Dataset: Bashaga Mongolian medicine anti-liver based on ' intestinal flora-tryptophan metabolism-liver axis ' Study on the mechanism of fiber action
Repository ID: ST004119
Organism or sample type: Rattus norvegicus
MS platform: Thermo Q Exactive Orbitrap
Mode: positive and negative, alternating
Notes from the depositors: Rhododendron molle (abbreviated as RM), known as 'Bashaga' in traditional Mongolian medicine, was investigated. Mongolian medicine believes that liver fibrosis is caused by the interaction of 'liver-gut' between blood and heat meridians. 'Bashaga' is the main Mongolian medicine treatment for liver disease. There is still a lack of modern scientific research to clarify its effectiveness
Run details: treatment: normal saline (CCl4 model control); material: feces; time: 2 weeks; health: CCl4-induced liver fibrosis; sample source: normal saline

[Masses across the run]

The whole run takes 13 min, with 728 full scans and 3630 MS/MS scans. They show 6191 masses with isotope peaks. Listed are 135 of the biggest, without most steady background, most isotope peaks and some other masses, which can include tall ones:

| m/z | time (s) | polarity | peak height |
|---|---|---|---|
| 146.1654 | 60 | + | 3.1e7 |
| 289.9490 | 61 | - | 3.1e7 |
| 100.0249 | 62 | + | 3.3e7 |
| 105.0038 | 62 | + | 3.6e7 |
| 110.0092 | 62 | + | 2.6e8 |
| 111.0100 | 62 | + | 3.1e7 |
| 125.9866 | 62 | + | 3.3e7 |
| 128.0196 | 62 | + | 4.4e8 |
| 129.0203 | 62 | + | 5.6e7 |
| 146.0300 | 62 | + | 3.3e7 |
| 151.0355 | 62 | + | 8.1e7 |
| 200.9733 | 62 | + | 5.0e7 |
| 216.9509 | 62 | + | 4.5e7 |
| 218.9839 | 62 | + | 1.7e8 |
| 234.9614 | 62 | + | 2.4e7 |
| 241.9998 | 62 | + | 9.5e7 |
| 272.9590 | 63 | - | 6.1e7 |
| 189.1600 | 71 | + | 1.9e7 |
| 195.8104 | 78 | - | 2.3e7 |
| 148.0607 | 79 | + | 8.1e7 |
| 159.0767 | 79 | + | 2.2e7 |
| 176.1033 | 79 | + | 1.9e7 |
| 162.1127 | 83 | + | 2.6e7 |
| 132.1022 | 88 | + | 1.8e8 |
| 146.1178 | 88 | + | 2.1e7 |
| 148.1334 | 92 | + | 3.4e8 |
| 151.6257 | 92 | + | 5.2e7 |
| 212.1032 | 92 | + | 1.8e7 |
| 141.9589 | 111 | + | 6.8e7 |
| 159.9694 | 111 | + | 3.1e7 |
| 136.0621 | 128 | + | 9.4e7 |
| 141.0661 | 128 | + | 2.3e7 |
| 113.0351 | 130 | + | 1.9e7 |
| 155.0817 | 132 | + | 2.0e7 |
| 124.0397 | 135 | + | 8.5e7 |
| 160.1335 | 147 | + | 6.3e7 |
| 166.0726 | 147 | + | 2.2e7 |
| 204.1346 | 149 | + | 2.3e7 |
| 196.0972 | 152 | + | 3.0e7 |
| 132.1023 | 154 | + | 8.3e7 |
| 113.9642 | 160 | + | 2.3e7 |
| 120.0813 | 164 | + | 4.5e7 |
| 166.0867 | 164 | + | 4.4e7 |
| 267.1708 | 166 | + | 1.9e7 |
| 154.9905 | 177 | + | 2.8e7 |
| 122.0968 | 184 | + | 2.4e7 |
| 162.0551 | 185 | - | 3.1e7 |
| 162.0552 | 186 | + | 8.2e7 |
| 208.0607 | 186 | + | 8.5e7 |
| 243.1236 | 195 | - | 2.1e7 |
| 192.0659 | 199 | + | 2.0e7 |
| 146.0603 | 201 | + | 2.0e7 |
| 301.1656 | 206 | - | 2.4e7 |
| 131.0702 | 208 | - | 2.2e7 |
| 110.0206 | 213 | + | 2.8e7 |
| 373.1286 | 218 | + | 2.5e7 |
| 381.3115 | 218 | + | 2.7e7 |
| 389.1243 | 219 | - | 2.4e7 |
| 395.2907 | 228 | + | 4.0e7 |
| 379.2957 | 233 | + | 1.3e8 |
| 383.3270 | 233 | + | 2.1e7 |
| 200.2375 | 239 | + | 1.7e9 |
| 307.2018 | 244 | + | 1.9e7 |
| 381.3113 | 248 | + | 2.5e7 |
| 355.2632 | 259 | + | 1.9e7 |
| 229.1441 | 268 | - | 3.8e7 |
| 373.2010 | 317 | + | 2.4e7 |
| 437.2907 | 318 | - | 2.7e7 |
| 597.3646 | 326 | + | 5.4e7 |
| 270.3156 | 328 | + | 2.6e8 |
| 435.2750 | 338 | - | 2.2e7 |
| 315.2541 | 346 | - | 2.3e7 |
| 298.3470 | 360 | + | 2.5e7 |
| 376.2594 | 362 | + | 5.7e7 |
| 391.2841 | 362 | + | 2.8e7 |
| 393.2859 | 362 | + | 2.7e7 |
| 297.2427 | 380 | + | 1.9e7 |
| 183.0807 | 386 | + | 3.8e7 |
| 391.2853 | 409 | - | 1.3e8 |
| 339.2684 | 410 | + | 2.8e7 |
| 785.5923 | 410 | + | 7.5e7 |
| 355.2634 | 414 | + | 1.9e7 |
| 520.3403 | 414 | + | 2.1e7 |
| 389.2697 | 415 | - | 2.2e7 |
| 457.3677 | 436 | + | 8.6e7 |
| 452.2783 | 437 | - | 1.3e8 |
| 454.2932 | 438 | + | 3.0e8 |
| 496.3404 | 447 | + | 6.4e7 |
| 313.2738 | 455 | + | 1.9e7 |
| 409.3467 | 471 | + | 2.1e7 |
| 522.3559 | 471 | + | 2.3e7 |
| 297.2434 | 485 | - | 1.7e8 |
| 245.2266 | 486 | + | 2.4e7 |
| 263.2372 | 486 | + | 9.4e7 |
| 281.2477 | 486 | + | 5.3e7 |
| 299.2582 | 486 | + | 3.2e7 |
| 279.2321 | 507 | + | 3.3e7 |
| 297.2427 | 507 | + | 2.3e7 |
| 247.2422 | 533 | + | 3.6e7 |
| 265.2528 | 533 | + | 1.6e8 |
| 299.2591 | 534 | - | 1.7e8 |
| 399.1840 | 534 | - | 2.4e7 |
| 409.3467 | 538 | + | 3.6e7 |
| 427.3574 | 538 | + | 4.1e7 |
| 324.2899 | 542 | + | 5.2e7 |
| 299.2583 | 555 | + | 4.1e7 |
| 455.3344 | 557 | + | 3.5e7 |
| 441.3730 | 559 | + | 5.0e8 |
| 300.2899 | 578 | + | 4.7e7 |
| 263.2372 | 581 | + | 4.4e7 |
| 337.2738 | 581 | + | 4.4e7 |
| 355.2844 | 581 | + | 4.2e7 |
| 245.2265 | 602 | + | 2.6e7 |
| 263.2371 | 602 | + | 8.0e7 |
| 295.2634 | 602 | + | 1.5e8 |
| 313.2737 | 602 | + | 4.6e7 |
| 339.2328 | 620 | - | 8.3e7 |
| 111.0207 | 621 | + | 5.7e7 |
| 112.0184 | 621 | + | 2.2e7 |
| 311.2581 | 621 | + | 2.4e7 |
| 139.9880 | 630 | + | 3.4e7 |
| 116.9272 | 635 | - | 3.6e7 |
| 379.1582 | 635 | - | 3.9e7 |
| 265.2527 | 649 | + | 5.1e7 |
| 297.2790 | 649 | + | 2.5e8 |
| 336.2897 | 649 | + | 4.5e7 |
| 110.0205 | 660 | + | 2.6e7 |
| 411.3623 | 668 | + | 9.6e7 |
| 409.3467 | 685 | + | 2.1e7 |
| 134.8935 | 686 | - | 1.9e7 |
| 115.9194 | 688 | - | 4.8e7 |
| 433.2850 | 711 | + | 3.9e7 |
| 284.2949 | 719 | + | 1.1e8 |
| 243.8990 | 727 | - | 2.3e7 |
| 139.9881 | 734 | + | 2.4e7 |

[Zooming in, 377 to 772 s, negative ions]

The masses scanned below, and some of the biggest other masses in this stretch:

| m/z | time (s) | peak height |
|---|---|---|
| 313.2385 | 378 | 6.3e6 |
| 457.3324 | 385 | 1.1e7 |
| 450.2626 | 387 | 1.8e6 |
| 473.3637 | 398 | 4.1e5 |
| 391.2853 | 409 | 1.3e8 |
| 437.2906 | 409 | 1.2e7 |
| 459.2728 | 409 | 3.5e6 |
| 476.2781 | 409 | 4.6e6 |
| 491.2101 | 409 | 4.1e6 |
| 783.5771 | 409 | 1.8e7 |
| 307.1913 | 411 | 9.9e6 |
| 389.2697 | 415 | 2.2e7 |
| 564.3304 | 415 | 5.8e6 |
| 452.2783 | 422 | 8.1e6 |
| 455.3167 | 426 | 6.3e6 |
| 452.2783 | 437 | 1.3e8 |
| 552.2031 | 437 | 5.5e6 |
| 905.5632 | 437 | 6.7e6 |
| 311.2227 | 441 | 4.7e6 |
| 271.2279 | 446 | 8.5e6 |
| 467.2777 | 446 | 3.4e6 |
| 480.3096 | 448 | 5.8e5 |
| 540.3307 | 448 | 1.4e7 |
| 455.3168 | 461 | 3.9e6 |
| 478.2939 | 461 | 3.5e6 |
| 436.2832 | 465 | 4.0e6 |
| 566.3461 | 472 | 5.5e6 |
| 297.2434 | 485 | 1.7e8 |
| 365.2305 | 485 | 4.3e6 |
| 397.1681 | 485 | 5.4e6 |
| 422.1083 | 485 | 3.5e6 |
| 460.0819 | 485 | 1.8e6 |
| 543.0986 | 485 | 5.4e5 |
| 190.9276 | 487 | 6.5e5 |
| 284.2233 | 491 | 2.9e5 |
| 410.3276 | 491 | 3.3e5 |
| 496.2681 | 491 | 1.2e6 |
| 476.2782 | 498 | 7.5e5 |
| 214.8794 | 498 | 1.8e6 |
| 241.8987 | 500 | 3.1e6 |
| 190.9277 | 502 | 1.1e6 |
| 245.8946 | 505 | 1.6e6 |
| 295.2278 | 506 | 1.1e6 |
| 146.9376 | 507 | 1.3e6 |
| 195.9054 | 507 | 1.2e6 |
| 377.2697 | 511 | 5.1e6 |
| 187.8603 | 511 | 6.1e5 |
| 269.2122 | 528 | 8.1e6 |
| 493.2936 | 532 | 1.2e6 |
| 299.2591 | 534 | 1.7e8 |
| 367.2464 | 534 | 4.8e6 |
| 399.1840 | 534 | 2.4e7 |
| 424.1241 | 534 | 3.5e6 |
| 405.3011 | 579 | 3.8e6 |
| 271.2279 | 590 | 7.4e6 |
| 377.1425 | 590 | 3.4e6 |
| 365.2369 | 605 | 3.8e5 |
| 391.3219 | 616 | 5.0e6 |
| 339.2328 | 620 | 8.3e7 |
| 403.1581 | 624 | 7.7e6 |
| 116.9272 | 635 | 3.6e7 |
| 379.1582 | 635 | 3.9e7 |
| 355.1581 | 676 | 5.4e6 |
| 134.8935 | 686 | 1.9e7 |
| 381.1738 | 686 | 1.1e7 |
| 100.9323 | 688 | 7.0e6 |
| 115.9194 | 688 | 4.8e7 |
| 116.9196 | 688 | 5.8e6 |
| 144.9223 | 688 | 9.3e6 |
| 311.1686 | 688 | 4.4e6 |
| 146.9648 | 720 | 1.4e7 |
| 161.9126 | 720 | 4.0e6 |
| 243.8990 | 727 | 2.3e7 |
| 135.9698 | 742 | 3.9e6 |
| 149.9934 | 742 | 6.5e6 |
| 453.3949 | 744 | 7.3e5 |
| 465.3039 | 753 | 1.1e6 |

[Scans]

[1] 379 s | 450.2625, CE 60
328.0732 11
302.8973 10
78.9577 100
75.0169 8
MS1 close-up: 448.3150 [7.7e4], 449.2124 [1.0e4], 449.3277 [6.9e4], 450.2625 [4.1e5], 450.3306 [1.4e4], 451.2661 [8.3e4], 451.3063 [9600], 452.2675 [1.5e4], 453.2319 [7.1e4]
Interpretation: Best ion formula, uncertain: C21H41NO7P-. This scan alone may not settle the call.

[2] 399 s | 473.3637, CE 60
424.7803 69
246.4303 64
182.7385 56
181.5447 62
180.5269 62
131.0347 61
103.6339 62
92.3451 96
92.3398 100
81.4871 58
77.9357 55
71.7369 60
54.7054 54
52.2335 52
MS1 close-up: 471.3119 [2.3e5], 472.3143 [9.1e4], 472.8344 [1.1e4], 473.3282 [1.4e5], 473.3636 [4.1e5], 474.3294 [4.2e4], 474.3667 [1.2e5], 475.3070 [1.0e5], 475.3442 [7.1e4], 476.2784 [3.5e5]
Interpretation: Best ion formula, uncertain: C30H49O4-. Much of the strong signal is not assigned to this ion.

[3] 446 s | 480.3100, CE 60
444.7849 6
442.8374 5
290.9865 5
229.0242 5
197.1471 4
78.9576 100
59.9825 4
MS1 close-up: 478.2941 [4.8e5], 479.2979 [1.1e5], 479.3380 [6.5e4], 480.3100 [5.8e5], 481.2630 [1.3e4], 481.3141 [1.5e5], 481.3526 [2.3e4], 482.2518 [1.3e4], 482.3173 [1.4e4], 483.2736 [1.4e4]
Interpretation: Best ion formula, uncertain: C23H47NO7P-.

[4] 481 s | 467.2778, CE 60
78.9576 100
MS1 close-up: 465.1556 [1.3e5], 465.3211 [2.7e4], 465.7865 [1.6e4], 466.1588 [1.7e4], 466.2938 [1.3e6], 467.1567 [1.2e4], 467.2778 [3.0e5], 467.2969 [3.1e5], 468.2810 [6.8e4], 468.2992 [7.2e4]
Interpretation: Best ion formula, uncertain: C22H44O8P-. The spectrum may be mixed.

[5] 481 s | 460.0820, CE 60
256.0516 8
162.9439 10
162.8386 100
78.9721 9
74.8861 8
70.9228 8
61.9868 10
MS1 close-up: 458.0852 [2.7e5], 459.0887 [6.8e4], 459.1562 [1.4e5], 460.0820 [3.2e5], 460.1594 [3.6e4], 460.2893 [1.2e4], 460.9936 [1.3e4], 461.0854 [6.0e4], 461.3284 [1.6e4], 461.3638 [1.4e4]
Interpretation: Likely inorganic or metal-containing ion. (p = 0.65)

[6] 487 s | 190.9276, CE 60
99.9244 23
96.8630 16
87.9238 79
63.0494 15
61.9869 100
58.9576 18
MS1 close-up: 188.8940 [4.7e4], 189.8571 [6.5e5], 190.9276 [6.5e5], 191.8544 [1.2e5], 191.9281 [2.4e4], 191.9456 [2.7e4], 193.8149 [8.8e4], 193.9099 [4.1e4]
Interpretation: Likely inorganic or metal-containing ion. (p = 0.80)

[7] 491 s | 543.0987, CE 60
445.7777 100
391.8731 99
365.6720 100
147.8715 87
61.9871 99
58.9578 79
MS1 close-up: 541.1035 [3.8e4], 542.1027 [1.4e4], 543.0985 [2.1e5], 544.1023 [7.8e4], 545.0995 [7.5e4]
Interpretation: Likely inorganic or metal-containing ion. (p = 0.65)

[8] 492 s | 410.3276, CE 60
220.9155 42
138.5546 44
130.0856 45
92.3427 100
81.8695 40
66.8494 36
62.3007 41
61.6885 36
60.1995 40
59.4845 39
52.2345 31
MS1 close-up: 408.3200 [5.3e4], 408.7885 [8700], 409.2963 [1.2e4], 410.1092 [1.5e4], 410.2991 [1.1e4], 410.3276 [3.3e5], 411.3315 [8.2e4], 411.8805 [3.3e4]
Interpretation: Best ion formula, uncertain: C24H44NO4-. Much of the strong signal is not assigned to this ion.

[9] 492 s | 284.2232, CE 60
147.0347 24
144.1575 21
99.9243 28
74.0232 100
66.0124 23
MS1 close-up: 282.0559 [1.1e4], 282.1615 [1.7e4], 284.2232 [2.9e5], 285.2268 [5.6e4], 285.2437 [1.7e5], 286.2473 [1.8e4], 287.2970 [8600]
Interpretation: Best ion formula, uncertain: C16H30NO3-. Much of the strong signal is not assigned to this ion.

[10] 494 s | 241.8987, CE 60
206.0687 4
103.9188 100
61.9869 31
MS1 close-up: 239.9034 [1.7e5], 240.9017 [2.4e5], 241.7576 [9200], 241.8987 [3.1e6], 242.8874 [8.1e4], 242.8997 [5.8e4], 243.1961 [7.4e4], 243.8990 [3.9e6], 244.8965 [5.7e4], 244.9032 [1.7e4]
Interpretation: Likely inorganic or metal-containing ion. (p = 0.65)

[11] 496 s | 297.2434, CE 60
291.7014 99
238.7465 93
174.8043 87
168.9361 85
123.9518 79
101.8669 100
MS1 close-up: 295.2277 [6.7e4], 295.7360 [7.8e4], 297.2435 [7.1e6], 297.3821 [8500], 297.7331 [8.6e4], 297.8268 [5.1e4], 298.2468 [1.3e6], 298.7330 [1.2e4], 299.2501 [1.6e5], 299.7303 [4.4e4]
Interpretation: Best ion formula, uncertain: C18H33O3-. This scan alone may not settle the call. Much of the strong signal is not assigned to this ion.

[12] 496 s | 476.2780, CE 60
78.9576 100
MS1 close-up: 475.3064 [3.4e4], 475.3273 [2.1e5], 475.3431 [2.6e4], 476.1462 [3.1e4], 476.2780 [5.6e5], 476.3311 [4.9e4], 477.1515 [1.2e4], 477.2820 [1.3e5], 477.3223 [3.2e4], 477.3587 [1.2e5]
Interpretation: Best ion formula, uncertain: C23H43NO7P-. This scan alone may not settle the call.

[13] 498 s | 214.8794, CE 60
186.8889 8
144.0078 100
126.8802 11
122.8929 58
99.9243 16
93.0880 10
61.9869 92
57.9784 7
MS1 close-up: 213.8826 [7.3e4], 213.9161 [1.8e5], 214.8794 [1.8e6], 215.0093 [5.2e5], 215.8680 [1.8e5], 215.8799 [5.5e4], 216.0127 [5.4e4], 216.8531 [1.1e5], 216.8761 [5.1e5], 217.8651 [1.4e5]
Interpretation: Likely inorganic or metal-containing ion. This scan alone may not settle the call. (p = 0.68)

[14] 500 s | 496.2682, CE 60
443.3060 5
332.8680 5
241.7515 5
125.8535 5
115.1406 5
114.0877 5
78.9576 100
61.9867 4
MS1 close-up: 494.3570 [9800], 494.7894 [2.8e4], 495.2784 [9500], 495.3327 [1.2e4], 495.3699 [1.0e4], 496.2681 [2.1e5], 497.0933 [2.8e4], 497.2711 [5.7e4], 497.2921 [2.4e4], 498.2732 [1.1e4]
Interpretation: Best ion formula, uncertain: C22H43NO9P-. This scan alone may not settle the call.

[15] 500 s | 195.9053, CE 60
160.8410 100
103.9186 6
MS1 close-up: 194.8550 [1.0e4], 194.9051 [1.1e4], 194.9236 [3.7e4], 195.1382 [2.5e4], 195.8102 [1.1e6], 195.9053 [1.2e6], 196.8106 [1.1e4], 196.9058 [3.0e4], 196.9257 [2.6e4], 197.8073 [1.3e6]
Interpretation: Likely inorganic or metal-containing ion. (p = 0.65)

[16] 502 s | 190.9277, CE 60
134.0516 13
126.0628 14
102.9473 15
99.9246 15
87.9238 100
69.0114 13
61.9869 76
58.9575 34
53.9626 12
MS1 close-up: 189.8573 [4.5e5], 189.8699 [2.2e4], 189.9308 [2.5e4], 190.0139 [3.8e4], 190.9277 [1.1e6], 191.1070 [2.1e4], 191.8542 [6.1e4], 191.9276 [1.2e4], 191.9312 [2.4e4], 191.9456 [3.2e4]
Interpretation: Likely inorganic or metal-containing ion. (p = 0.80)

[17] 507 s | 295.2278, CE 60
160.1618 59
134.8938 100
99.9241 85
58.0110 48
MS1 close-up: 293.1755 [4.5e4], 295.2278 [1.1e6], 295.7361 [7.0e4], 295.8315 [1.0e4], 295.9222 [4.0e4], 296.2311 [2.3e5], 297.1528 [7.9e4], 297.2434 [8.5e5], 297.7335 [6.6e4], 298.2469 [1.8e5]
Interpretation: Best ion formula, uncertain: C18H31O3-. Much of the strong signal is not assigned to this ion.

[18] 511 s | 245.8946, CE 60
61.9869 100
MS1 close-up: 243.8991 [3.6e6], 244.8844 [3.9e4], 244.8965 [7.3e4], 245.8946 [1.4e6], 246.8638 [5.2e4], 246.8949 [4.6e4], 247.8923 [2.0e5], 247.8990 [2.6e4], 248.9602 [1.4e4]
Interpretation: Likely inorganic or metal-containing ion. (p = 0.65)

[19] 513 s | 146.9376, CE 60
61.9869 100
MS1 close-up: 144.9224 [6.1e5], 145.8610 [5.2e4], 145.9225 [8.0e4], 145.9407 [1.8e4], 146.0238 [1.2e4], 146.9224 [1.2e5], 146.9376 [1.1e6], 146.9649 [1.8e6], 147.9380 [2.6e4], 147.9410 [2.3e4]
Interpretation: Likely inorganic or metal-containing ion. (p = 0.80) The spectrum may be mixed.

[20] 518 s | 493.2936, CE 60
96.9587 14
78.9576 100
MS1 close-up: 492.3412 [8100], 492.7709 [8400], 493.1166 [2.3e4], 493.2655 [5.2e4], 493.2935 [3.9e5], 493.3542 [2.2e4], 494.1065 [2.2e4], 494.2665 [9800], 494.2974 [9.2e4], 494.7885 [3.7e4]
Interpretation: Best ion formula, uncertain: C24H46O8P-. This scan alone may not settle the call.

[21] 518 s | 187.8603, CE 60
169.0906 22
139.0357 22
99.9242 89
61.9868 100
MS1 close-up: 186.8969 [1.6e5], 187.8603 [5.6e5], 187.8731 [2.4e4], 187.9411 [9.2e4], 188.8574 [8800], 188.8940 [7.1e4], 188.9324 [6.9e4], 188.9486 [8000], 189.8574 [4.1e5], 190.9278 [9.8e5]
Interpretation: Likely inorganic or metal-containing ion. (p = 0.65)

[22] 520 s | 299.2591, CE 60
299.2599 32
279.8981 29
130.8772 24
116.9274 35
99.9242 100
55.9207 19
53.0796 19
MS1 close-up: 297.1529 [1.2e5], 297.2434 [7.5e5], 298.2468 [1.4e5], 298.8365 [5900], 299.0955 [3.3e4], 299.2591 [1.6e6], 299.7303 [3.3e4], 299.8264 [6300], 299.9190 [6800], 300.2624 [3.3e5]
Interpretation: Best ion formula, uncertain: C18H35O3-. Much of the strong signal is not assigned to this ion.

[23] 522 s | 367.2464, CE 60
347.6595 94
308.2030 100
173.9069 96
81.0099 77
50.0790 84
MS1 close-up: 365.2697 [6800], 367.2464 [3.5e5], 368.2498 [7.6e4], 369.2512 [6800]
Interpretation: Best ion formula, uncertain: C19H36NaO5-. This ion alone may not settle the call. Much of the strong signal is not assigned to this ion.

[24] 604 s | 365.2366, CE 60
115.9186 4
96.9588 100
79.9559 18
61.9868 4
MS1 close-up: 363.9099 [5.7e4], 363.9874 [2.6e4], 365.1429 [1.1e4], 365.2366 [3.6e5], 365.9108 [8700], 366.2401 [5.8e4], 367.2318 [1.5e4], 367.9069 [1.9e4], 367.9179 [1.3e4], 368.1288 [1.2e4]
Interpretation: The ion is C18H37O5S-.

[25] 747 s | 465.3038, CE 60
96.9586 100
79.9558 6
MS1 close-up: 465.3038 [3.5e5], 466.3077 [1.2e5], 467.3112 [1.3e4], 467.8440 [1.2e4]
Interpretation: The ion is C27H45O4S-. This scan alone may not settle the call.

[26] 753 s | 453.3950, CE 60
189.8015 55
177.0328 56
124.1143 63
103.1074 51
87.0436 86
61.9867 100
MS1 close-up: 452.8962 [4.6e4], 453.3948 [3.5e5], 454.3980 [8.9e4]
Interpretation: Best ion formula, uncertain: C28H53O4-. This scan alone may not settle the call. Much of the strong signal is not assigned to this ion.

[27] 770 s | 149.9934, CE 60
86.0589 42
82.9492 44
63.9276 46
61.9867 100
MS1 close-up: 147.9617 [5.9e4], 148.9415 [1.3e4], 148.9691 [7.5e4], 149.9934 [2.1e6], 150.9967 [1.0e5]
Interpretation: Likely inorganic or metal-containing ion. (p = 0.65)

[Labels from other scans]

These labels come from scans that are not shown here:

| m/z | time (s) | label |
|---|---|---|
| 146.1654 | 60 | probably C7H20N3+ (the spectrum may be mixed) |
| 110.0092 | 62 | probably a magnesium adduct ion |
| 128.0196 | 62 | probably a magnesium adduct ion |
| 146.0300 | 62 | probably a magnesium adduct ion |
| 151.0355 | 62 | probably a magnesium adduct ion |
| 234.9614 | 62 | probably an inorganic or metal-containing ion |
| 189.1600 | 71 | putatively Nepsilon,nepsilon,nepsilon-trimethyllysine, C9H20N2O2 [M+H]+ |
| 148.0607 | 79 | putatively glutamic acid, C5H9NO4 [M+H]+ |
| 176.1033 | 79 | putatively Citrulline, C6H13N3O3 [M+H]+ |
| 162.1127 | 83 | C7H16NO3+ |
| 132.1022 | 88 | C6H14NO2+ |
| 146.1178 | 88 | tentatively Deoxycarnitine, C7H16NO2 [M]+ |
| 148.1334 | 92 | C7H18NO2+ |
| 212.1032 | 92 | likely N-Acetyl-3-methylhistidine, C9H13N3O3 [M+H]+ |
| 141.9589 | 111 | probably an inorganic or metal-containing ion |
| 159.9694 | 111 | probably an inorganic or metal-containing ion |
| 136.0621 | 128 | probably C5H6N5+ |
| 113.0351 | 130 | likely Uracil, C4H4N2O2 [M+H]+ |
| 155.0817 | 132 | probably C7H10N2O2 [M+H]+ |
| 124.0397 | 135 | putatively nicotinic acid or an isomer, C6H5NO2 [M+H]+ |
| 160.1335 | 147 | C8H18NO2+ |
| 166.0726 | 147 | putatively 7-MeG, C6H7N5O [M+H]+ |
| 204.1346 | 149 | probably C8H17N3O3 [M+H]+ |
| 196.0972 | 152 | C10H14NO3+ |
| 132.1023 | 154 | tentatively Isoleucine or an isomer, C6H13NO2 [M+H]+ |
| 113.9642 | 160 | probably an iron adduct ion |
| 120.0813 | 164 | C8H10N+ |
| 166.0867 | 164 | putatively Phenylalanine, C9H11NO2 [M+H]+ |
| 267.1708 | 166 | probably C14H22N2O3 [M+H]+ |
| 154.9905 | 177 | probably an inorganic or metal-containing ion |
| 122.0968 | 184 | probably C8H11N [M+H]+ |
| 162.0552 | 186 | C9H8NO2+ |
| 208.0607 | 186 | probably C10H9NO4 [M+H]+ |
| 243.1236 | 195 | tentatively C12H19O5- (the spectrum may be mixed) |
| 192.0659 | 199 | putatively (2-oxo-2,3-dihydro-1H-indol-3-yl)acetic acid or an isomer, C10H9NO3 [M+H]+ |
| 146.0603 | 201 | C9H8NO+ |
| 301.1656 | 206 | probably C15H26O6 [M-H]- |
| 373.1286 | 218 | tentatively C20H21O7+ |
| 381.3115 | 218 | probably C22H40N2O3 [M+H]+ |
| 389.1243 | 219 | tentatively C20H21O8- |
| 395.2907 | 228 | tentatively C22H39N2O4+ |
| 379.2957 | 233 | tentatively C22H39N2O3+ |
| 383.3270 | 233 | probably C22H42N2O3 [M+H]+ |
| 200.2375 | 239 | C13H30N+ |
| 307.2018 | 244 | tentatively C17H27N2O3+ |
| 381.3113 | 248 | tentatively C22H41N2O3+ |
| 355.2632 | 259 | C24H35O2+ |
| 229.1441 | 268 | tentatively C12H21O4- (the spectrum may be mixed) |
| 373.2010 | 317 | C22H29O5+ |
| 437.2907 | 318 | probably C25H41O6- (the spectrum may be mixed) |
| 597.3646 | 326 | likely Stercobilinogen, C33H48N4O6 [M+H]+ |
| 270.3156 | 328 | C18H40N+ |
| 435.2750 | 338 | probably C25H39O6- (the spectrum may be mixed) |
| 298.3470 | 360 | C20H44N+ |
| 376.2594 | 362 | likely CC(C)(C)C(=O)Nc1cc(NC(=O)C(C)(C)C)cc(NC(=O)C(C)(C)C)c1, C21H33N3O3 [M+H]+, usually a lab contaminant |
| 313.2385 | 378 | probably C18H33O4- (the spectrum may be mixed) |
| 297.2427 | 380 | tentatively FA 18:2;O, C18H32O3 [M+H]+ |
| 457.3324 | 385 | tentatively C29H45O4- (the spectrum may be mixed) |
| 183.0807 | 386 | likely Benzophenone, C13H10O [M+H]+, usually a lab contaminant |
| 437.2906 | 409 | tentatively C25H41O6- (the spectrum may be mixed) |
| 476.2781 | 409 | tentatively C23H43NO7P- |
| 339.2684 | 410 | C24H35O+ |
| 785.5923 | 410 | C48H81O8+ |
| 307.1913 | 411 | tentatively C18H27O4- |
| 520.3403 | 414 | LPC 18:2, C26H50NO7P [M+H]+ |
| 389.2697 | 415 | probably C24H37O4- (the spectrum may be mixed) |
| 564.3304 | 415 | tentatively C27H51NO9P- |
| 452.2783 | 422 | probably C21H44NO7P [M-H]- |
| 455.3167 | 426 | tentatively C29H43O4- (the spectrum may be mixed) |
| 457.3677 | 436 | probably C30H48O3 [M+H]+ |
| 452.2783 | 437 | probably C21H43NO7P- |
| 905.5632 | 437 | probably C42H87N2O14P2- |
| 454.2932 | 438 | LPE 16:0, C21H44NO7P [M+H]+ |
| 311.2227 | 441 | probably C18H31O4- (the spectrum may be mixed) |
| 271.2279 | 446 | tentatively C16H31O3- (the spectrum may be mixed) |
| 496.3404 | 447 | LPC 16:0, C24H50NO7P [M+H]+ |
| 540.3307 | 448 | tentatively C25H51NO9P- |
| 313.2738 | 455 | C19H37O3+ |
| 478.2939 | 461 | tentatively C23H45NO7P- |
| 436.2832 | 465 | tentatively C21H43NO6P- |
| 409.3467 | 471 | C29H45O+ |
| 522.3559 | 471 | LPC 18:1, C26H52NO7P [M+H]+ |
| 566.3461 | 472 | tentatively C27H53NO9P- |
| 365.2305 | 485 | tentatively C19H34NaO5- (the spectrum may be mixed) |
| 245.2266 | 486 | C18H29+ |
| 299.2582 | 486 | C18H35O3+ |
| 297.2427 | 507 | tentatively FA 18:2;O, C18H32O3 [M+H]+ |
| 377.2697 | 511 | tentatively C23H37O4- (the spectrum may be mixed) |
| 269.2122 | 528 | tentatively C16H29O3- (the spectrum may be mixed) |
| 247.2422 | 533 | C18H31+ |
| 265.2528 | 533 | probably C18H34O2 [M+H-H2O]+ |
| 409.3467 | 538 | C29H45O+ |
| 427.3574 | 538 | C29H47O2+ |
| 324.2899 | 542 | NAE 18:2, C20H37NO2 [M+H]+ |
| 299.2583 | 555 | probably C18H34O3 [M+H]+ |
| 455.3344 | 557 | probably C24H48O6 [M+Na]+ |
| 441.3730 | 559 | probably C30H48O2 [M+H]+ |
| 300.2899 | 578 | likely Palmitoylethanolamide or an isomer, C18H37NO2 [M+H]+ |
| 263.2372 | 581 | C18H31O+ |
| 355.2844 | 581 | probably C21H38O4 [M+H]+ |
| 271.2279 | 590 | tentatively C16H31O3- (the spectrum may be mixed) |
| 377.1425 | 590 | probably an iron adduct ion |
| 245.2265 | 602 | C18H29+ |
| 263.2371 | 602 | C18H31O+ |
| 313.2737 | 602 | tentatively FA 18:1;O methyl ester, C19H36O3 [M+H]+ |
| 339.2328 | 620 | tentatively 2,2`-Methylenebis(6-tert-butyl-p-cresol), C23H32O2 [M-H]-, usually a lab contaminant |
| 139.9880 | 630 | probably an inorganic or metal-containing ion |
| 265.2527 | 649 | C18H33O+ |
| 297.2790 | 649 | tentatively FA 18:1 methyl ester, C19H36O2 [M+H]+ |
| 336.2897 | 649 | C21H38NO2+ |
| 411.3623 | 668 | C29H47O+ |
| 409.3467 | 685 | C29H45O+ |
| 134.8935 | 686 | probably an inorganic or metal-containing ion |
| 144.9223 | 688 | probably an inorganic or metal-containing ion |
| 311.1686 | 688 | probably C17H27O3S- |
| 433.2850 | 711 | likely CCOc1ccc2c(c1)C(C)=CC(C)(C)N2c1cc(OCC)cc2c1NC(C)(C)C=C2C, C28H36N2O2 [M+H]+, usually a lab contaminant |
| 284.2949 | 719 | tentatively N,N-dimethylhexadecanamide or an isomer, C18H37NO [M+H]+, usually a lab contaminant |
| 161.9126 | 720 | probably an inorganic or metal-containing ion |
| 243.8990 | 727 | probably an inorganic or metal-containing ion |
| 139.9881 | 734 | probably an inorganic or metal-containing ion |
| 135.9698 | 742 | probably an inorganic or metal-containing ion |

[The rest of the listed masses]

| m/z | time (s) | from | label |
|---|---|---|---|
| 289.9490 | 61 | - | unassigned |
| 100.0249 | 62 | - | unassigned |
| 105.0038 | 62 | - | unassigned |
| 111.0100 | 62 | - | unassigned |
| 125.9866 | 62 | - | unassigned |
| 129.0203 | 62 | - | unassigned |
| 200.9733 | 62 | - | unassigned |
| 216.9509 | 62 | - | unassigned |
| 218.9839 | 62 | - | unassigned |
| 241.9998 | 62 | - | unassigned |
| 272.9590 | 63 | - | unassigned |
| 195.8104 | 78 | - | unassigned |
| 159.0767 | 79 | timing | probably [M+H-NH3]+ of the molecule that gives 176.1033 (putatively Citrulline) |
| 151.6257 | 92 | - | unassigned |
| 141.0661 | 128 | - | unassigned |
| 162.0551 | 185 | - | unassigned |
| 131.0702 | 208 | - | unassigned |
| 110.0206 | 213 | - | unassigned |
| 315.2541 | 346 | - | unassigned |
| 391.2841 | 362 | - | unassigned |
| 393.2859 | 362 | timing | probably [M+NH4]+ of the molecule that gives 376.2594 (C21H33N3O3), usually a lab contaminant |
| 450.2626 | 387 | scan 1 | tentatively C21H41NO7P- |
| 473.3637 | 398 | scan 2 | tentatively C30H49O4- (the spectrum may be mixed) |
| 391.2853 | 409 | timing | probably [M-H]- of the molecule that gives 437.2906 (tentatively C24H40O4) |
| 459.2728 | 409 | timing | probably [M-H+HCOONa]- of the molecule that gives 437.2906 (tentatively C24H40O4) |
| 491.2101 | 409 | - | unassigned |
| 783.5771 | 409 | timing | probably [2M-H]- of the molecule that gives 437.2906 (tentatively C24H40O4) |
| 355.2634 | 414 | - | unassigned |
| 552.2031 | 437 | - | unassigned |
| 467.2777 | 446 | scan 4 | tentatively C22H44O8P- (the spectrum may be mixed) |
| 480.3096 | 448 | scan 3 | tentatively C23H47NO7P- |
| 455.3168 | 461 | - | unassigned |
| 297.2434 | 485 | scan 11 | tentatively C18H33O3- (the spectrum may be mixed) |
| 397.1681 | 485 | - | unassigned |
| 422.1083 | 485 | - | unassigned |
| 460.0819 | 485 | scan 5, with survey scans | probably an isotope peak of 458.0851 |
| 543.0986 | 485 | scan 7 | probably an inorganic or metal-containing ion |
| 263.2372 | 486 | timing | probably [M+H-2H2O]+ of the molecule that gives 299.2582 (C18H34O3) |
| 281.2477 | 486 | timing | probably [M+H-H2O]+ of the molecule that gives 299.2582 (C18H34O3) |
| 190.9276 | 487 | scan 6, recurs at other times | probably an inorganic or metal-containing ion (perhaps background, or a peak's tail) |
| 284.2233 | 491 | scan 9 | tentatively C16H30NO3- (the spectrum may be mixed) |
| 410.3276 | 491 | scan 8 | tentatively C24H44NO4- (the spectrum may be mixed) |
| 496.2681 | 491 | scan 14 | tentatively C22H43NO9P- |
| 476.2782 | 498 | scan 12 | tentatively C23H43NO7P- |
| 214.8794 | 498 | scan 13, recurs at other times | probably an inorganic or metal-containing ion (perhaps background, or a peak's tail) |
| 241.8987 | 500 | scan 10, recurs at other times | probably an inorganic or metal-containing ion (perhaps background, or a peak's tail) |
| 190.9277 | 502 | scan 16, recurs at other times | probably an inorganic or metal-containing ion (perhaps background, or a peak's tail) |
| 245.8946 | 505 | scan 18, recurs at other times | probably an inorganic or metal-containing ion (perhaps background, or a peak's tail) |
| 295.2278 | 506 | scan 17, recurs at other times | tentatively C18H31O3- (the spectrum may be mixed) (perhaps background, or a peak's tail) |
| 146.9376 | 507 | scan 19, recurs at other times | probably an inorganic or metal-containing ion (perhaps background, or a peak's tail) |
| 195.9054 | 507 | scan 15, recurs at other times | probably an inorganic or metal-containing ion (perhaps background, or a peak's tail) |
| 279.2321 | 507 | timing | probably [M+H-H2O]+ of the molecule that gives 297.2427 (tentatively FA 18:2;O) |
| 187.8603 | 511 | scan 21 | probably an inorganic or metal-containing ion |
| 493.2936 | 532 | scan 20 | tentatively C24H46O8P- |
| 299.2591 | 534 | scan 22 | tentatively C18H35O3- (the spectrum may be mixed) |
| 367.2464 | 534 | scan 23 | tentatively C19H36NaO5- (the spectrum may be mixed) |
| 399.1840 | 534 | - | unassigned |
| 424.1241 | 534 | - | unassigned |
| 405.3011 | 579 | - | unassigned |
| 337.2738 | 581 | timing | probably [M+H-H2O]+ of the molecule that gives 355.2844 (C21H38O4) |
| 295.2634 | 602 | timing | probably [M+H-H2O]+ of the molecule that gives 313.2737 (tentatively FA 18:1;O methyl ester) |
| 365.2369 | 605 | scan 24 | probably C18H37O5S- |
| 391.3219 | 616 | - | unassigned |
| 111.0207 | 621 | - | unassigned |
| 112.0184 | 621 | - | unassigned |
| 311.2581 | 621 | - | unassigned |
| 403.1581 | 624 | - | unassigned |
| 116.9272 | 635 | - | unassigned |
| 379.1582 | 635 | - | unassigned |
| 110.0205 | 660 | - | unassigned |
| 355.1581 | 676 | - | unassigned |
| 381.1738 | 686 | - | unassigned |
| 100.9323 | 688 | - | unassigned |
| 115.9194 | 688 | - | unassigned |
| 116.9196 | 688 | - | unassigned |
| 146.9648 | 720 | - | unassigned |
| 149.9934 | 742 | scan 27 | probably an inorganic or metal-containing ion |
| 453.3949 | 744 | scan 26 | tentatively C28H53O4- (the spectrum may be mixed) |
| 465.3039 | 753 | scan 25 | probably C27H45O4S- |

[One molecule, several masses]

- At 79 s, 2 masses probably come from one molecule, putatively Citrulline (C6H13N3O3): 176.1033 [M+H]+ and 159.0767 [M+H-NH3]+.
- At 362 s, 2 masses probably come from one molecule, likely CC(C)(C)C(=O)Nc1cc(NC(=O)C(C)(C)C)cc(NC(=O)C(C)(C)C)c1 (C21H33N3O3), usually a lab contaminant: 376.2594 [M+H]+ and 393.2859 [M+NH4]+.
- At 409 s, 4 masses probably come from one molecule, C24H40O4: 437.2906 [M+HCOO]-, 391.2853 [M-H]-, 459.2728 [M-H+HCOONa]- and 783.5771 [2M-H]-.
- At 486 s, 3 masses probably come from one molecule, C18H34O3: 299.2582 [M+H]+, 281.2477 [M+H-H2O]+ and 263.2372 [M+H-2H2O]+.
- At 507 s, 2 masses probably come from one molecule, tentatively FA 18:2;O (C18H32O3): 297.2427 [M+H]+ and 279.2321 [M+H-H2O]+.
- At 581 s, 2 masses probably come from one molecule, C21H38O4: 355.2844 [M+H]+ and 337.2738 [M+H-H2O]+.
- At 602 s, 2 masses probably come from one molecule, tentatively FA 18:1;O methyl ester (C19H36O3): 313.2737 [M+H]+ and 295.2634 [M+H-H2O]+.